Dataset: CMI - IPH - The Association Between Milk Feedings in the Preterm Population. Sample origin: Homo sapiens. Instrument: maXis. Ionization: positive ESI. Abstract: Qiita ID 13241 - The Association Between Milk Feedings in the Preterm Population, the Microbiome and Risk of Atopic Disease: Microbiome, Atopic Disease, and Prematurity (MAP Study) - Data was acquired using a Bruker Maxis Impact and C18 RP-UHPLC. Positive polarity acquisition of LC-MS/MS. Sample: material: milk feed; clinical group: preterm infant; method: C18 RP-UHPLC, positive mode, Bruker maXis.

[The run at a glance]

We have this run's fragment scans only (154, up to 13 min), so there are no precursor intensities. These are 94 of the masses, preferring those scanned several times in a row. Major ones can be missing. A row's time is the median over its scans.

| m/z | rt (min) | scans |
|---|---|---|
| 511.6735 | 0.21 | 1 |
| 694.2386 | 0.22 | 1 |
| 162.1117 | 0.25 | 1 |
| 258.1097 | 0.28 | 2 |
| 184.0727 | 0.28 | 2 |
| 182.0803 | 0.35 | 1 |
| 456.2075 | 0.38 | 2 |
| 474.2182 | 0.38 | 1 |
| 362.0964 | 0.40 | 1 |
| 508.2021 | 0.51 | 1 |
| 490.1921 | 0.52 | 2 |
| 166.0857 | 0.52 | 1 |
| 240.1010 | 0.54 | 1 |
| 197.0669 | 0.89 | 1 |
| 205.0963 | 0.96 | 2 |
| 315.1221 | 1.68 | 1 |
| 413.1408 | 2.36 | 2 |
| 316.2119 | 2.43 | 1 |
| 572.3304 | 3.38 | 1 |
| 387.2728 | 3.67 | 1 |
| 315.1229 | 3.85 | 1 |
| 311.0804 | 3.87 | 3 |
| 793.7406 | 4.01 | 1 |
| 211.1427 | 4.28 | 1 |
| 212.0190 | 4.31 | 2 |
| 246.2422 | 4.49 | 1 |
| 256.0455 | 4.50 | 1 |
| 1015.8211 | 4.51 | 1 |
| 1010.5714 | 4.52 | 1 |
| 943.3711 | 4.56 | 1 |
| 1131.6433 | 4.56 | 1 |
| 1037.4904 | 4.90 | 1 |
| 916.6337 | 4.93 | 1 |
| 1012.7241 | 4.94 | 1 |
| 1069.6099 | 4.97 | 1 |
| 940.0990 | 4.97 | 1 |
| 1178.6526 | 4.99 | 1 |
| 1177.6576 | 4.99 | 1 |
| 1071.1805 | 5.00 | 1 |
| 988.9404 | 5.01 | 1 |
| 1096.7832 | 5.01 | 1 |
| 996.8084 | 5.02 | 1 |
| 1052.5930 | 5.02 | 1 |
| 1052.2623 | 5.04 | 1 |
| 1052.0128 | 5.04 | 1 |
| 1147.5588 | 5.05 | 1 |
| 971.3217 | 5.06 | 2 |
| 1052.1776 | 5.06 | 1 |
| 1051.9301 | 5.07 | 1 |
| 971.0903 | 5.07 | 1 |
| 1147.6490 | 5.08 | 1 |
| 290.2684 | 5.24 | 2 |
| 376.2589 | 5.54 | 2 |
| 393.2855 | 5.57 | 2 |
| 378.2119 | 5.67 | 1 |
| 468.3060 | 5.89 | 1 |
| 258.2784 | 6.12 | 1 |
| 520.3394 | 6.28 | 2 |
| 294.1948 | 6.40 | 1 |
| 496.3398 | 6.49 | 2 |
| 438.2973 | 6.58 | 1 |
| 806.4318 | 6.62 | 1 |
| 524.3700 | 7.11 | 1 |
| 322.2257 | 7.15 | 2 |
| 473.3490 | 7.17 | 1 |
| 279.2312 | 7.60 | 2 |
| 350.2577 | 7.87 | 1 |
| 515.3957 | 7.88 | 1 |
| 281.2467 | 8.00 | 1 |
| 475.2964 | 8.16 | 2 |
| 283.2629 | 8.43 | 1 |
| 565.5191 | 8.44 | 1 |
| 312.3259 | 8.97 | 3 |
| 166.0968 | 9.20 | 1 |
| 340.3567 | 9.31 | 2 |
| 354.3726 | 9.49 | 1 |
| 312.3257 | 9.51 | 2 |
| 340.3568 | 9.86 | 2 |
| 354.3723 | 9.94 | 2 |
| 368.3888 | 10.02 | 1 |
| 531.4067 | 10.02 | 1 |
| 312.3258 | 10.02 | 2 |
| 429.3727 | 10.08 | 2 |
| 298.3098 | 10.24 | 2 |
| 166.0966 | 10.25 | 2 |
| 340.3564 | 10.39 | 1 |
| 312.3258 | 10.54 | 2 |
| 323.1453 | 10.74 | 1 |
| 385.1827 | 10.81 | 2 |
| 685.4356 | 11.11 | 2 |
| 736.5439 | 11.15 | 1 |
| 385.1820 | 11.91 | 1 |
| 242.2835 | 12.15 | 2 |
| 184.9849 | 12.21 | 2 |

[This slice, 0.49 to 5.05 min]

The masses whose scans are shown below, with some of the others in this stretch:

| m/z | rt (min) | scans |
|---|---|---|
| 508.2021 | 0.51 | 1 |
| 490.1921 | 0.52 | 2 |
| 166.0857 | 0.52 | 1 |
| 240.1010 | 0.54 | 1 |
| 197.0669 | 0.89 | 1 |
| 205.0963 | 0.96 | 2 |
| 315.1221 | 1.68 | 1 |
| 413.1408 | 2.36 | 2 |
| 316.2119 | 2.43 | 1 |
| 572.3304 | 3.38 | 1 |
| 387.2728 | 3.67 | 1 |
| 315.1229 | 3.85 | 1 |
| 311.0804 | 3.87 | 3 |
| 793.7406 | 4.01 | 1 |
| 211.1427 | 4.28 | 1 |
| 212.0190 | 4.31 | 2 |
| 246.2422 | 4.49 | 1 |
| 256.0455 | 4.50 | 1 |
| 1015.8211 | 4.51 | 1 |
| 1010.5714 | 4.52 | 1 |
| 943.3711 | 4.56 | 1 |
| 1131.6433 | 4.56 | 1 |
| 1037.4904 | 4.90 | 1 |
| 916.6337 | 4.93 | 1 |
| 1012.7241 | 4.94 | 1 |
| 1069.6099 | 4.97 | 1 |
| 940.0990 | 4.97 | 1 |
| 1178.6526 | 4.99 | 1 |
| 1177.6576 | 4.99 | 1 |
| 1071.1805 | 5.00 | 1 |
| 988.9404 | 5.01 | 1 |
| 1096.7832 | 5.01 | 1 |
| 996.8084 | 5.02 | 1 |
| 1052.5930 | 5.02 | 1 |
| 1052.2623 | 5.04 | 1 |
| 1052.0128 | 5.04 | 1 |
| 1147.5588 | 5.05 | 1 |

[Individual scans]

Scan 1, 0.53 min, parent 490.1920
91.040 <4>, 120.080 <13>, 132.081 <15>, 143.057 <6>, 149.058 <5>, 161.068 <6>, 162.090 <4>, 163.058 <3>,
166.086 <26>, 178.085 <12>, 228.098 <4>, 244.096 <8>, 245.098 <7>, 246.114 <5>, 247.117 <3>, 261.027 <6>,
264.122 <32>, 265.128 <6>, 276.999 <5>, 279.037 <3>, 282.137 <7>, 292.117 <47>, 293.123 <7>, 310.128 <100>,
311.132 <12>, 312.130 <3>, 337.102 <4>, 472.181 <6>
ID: Ion C21H32NO12+, likely [M+H]+ of C21H31NO12; structure open.
Structure candidates for C21H31NO12 [M+H]+, most likely first: O=C(O)C(Cc1ccccc1)NCC1(O)OCC(O)C(OC2OC(CO)C(O)C(O)C2O)C1O, p=24%; O=C(O)C(Cc1ccccc1)NCC1(O)OC(CO)C(OC2OC(CO)C(O)C(O)C2O)C1O (in silico), p=6%; something else, p=70%

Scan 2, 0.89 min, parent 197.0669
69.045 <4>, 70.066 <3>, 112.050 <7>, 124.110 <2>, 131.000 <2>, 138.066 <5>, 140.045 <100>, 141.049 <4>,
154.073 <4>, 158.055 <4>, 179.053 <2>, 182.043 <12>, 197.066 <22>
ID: 1,7-dimethyluric acid, C7H8N4O3, [M+H]+, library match (level 2). SMILES Cn1c(=O)[nH]c2[nH]c(=O)n(C)c2c1=O

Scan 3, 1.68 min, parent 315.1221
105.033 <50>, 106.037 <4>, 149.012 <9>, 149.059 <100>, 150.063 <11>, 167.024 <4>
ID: Diethylene glycol dibenzoate, O=C(OCCOCCOC(=O)c1ccccc1)c1ccccc1 or a close isomer (C18H18O5, [M+H]+).
Structure candidates for C18H18O5 [M+H]+, most likely first: Diethylene glycol dibenzoate, O=C(OCCOCCOC(=O)c1ccccc1)c1ccccc1, p=41%; something else, p=59%

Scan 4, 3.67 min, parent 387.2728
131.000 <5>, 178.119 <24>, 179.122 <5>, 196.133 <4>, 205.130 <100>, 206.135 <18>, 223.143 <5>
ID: Composition C20H36N4NaO2+; not identified further.

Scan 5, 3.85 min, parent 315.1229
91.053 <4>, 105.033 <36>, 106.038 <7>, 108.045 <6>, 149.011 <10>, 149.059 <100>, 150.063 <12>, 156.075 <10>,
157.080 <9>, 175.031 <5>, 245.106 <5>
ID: Diethylene glycol dibenzoate, O=C(OCCOCCOC(=O)c1ccccc1)c1ccccc1 or a close isomer (C18H18O5, [M+H]+).
Structure candidates for C18H18O5 [M+H]+, most likely first: Diethylene glycol dibenzoate, O=C(OCCOCCOC(=O)c1ccccc1)c1ccccc1, p=40%; something else, p=60%

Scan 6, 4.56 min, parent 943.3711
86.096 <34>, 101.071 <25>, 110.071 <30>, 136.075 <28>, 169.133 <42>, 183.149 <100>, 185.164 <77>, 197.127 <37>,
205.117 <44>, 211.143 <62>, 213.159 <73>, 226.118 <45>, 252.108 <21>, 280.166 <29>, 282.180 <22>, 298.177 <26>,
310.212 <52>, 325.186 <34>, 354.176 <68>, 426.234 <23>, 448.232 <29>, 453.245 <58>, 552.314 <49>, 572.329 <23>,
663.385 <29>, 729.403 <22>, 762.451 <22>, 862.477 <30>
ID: Fragments with one fitting formula: 169.133 C9H17N2O+, 101.071 C4H9N2O+, 86.096 C5H12N+. Often a marker: 86.096 (leucine or isoleucine immonium); isomers are possible.

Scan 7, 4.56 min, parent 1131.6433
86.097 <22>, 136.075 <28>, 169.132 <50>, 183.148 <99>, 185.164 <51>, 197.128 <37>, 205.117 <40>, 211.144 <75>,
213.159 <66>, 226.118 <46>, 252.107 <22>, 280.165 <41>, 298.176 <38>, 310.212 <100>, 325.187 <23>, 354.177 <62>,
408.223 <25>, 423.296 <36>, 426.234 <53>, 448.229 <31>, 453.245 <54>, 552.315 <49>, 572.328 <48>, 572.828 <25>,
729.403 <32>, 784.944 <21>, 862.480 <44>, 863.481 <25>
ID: Fragments with one fitting formula: 86.097 C5H12N+. Often a marker: 86.097 (leucine or isoleucine immonium); isomers are possible.

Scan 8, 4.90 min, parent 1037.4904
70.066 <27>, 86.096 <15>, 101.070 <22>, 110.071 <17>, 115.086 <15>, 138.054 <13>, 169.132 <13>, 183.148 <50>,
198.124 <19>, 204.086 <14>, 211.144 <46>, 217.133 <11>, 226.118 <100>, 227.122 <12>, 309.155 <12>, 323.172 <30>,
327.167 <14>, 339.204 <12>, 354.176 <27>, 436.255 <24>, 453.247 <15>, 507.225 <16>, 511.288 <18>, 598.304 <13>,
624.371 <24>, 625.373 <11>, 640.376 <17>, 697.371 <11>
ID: Fragments with one fitting formula: 115.086 C5H11N2O+, 110.071 C5H8N3+, 101.070 C4H9N2O+, 86.096 C5H12N+. Often a marker: 110.071 (histidine immonium); isomers are possible.

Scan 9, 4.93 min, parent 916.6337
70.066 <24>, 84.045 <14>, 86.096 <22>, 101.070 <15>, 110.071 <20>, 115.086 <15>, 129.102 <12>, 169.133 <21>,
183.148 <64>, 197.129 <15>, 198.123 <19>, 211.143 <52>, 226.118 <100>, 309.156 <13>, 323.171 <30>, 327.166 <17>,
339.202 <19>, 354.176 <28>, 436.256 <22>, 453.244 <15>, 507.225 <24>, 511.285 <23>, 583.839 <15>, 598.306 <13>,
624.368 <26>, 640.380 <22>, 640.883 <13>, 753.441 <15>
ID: Fragments with one fitting formula: 115.086 C5H11N2O+, 110.071 C5H8N3+, 101.070 C4H9N2O+, 86.096 C5H12N+, 70.066 C4H8N+. Often a marker: 110.071 (histidine immonium), 86.096 (leucine or isoleucine immonium), 70.066 (proline immonium); isomers are possible.

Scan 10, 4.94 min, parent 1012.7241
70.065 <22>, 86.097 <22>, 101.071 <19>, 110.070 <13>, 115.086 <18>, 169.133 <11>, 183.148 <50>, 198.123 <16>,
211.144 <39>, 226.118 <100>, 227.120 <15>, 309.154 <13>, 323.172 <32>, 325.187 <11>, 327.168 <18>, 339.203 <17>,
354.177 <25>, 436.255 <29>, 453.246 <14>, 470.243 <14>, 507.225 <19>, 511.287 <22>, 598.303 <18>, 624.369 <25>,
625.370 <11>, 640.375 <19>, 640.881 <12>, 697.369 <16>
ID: Fragments with one fitting formula: 115.086 C5H11N2O+, 110.070 C5H8N3+, 101.071 C4H9N2O+, 86.097 C5H12N+, 70.065 C4H8N+. Often a marker: 86.097 (leucine or isoleucine immonium), 70.065 (proline immonium); isomers are possible.

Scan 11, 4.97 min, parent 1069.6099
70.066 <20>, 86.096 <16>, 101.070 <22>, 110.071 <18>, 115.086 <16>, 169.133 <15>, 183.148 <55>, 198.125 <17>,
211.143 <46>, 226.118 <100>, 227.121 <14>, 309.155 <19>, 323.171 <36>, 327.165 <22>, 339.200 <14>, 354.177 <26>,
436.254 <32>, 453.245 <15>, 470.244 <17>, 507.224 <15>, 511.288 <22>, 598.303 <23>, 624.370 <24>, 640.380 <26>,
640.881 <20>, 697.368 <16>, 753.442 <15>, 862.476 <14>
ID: Fragments with one fitting formula: 115.086 C5H11N2O+, 110.071 C5H8N3+, 101.070 C4H9N2O+, 86.096 C5H12N+. Often a marker: 110.071 (histidine immonium), 86.096 (leucine or isoleucine immonium); isomers are possible.

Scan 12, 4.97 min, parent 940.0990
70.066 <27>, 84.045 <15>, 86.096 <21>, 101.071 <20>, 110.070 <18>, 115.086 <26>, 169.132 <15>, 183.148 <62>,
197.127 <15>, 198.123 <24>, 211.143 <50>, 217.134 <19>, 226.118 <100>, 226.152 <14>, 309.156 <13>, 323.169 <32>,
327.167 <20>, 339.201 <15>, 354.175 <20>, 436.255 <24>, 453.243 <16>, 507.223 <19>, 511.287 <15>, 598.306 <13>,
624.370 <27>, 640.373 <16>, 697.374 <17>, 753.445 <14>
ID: Fragments with one fitting formula: 115.086 C5H11N2O+, 110.070 C5H8N3+, 101.071 C4H9N2O+, 86.096 C5H12N+, 70.066 C4H8N+. Often a marker: 110.070 (histidine immonium), 86.096 (leucine or isoleucine immonium), 70.066 (proline immonium); isomers are possible.

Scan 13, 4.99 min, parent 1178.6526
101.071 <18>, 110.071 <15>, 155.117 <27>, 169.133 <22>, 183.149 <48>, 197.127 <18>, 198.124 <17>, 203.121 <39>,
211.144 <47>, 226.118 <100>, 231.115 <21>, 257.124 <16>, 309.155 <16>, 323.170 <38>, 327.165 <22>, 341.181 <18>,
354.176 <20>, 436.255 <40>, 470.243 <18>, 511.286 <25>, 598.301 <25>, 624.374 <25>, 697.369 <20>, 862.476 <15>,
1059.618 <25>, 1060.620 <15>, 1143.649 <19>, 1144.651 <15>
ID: Fragments with one fitting formula: 110.071 C5H8N3+, 101.071 C4H9N2O+.

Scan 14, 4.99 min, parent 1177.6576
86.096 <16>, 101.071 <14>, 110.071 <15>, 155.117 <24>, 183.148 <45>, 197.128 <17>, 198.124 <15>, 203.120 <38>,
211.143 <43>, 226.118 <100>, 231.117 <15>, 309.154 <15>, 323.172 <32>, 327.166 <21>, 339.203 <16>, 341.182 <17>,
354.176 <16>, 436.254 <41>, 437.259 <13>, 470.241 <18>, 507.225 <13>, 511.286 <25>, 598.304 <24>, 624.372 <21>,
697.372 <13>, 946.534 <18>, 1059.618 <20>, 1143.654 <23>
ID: Fragments with one fitting formula: 101.071 C4H9N2O+, 86.096 C5H12N+. Often a marker: 86.096 (leucine or isoleucine immonium); isomers are possible.

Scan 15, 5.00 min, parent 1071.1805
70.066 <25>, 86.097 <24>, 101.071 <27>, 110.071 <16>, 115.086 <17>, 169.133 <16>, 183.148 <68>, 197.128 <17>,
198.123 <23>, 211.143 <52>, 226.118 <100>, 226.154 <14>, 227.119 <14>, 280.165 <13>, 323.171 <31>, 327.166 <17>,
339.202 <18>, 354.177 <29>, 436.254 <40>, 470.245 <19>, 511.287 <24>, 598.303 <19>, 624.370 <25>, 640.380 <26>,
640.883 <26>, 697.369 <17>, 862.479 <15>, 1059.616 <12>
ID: Fragments with one fitting formula: 115.086 C5H11N2O+, 110.071 C5H8N3+, 101.071 C4H9N2O+, 86.097 C5H12N+. Often a marker: 110.071 (histidine immonium), 86.097 (leucine or isoleucine immonium); isomers are possible.

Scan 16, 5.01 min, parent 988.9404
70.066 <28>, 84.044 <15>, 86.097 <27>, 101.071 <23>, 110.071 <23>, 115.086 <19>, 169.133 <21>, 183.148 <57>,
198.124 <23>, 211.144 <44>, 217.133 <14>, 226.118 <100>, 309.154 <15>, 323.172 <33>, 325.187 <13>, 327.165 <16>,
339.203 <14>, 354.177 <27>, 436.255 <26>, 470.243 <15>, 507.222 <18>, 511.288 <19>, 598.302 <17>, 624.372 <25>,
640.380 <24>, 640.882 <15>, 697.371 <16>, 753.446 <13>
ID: Fragments with one fitting formula: 115.086 C5H11N2O+, 101.071 C4H9N2O+, 86.097 C5H12N+, 84.044 C4H6NO+, 70.066 C4H8N+. Often a marker: 86.097 (leucine or isoleucine immonium), 84.044 (glutamate or glutamine fragment), 70.066 (proline immonium); isomers are possible.

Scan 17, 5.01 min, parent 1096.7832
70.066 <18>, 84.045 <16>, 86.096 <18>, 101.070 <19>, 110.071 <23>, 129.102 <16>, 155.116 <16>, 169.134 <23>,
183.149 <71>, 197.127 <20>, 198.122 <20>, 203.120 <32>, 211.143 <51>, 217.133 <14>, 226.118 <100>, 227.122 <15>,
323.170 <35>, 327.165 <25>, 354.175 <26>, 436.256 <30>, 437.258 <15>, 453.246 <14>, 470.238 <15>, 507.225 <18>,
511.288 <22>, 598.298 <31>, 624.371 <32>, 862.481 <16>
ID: Fragments with one fitting formula: 169.134 C9H17N2O+, 129.102 C6H13N2O+, 110.071 C5H8N3+, 101.070 C4H9N2O+, 86.096 C5H12N+. Often a marker: 110.071 (histidine immonium), 86.096 (leucine or isoleucine immonium); isomers are possible.

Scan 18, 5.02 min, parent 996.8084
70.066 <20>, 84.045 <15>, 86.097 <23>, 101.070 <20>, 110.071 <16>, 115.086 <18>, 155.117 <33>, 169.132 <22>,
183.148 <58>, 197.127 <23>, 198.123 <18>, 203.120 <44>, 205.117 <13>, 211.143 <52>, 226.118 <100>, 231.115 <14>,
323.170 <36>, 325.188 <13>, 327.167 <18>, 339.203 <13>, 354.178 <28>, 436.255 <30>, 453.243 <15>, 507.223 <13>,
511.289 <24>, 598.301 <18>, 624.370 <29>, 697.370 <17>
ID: Fragments with one fitting formula: 115.086 C5H11N2O+, 110.071 C5H8N3+, 101.070 C4H9N2O+, 86.097 C5H12N+, 84.045 C4H6NO+. Often a marker: 110.071 (histidine immonium), 86.097 (leucine or isoleucine immonium), 84.045 (glutamate or glutamine fragment); isomers are possible.

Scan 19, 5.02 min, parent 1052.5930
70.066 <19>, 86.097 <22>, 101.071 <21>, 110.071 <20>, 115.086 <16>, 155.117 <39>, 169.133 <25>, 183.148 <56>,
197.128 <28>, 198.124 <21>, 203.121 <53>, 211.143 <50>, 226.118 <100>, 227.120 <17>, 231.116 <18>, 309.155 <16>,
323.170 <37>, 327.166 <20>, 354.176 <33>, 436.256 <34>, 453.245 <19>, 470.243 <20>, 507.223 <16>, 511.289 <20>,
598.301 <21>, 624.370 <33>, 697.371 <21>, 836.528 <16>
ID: Fragments with one fitting formula: 115.086 C5H11N2O+, 110.071 C5H8N3+, 101.071 C4H9N2O+, 86.097 C5H12N+. Often a marker: 110.071 (histidine immonium), 86.097 (leucine or isoleucine immonium); isomers are possible.

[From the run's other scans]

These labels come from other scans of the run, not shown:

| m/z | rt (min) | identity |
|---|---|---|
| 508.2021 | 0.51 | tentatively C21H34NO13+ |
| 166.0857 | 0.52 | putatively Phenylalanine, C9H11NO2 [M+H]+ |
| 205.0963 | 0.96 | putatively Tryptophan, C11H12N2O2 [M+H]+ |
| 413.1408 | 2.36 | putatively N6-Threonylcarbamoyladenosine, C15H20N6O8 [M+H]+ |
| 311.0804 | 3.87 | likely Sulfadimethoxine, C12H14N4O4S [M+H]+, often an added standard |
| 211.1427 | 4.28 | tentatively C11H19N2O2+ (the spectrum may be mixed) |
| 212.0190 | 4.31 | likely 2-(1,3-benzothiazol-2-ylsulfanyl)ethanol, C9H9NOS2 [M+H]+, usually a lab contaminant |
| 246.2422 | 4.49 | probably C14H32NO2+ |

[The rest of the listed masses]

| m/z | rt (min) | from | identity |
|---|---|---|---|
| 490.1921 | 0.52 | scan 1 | probably C21H31NO12 [M+H]+ |
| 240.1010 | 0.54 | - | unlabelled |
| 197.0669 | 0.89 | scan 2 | putatively 1,7-dimethyluric acid, C7H8N4O3 [M+H]+ |
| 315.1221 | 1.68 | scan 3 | Diethylene glycol dibenzoate or an isomer, C18H18O5 [M+H]+, usually a lab contaminant |
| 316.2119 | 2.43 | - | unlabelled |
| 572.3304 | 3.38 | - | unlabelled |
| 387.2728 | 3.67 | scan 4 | C20H36N4NaO2+ |
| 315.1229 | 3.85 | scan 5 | Diethylene glycol dibenzoate or an isomer, C18H18O5 [M+H]+, usually a lab contaminant |
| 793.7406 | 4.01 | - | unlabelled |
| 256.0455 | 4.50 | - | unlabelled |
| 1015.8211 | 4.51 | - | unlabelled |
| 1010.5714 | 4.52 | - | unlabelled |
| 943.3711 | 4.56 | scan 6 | unlabelled |
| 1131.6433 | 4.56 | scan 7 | unlabelled |
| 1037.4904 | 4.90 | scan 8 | unlabelled |
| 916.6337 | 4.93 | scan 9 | unlabelled |
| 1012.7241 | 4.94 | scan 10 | unlabelled |
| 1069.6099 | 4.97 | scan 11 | unlabelled |
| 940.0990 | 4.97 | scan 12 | unlabelled |
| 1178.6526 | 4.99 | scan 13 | unlabelled |
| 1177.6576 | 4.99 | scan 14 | unlabelled |
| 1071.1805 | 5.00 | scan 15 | unlabelled |
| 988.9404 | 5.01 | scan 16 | unlabelled |
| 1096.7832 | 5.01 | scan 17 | unlabelled |
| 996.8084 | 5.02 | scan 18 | unlabelled |
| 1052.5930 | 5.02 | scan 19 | unlabelled |
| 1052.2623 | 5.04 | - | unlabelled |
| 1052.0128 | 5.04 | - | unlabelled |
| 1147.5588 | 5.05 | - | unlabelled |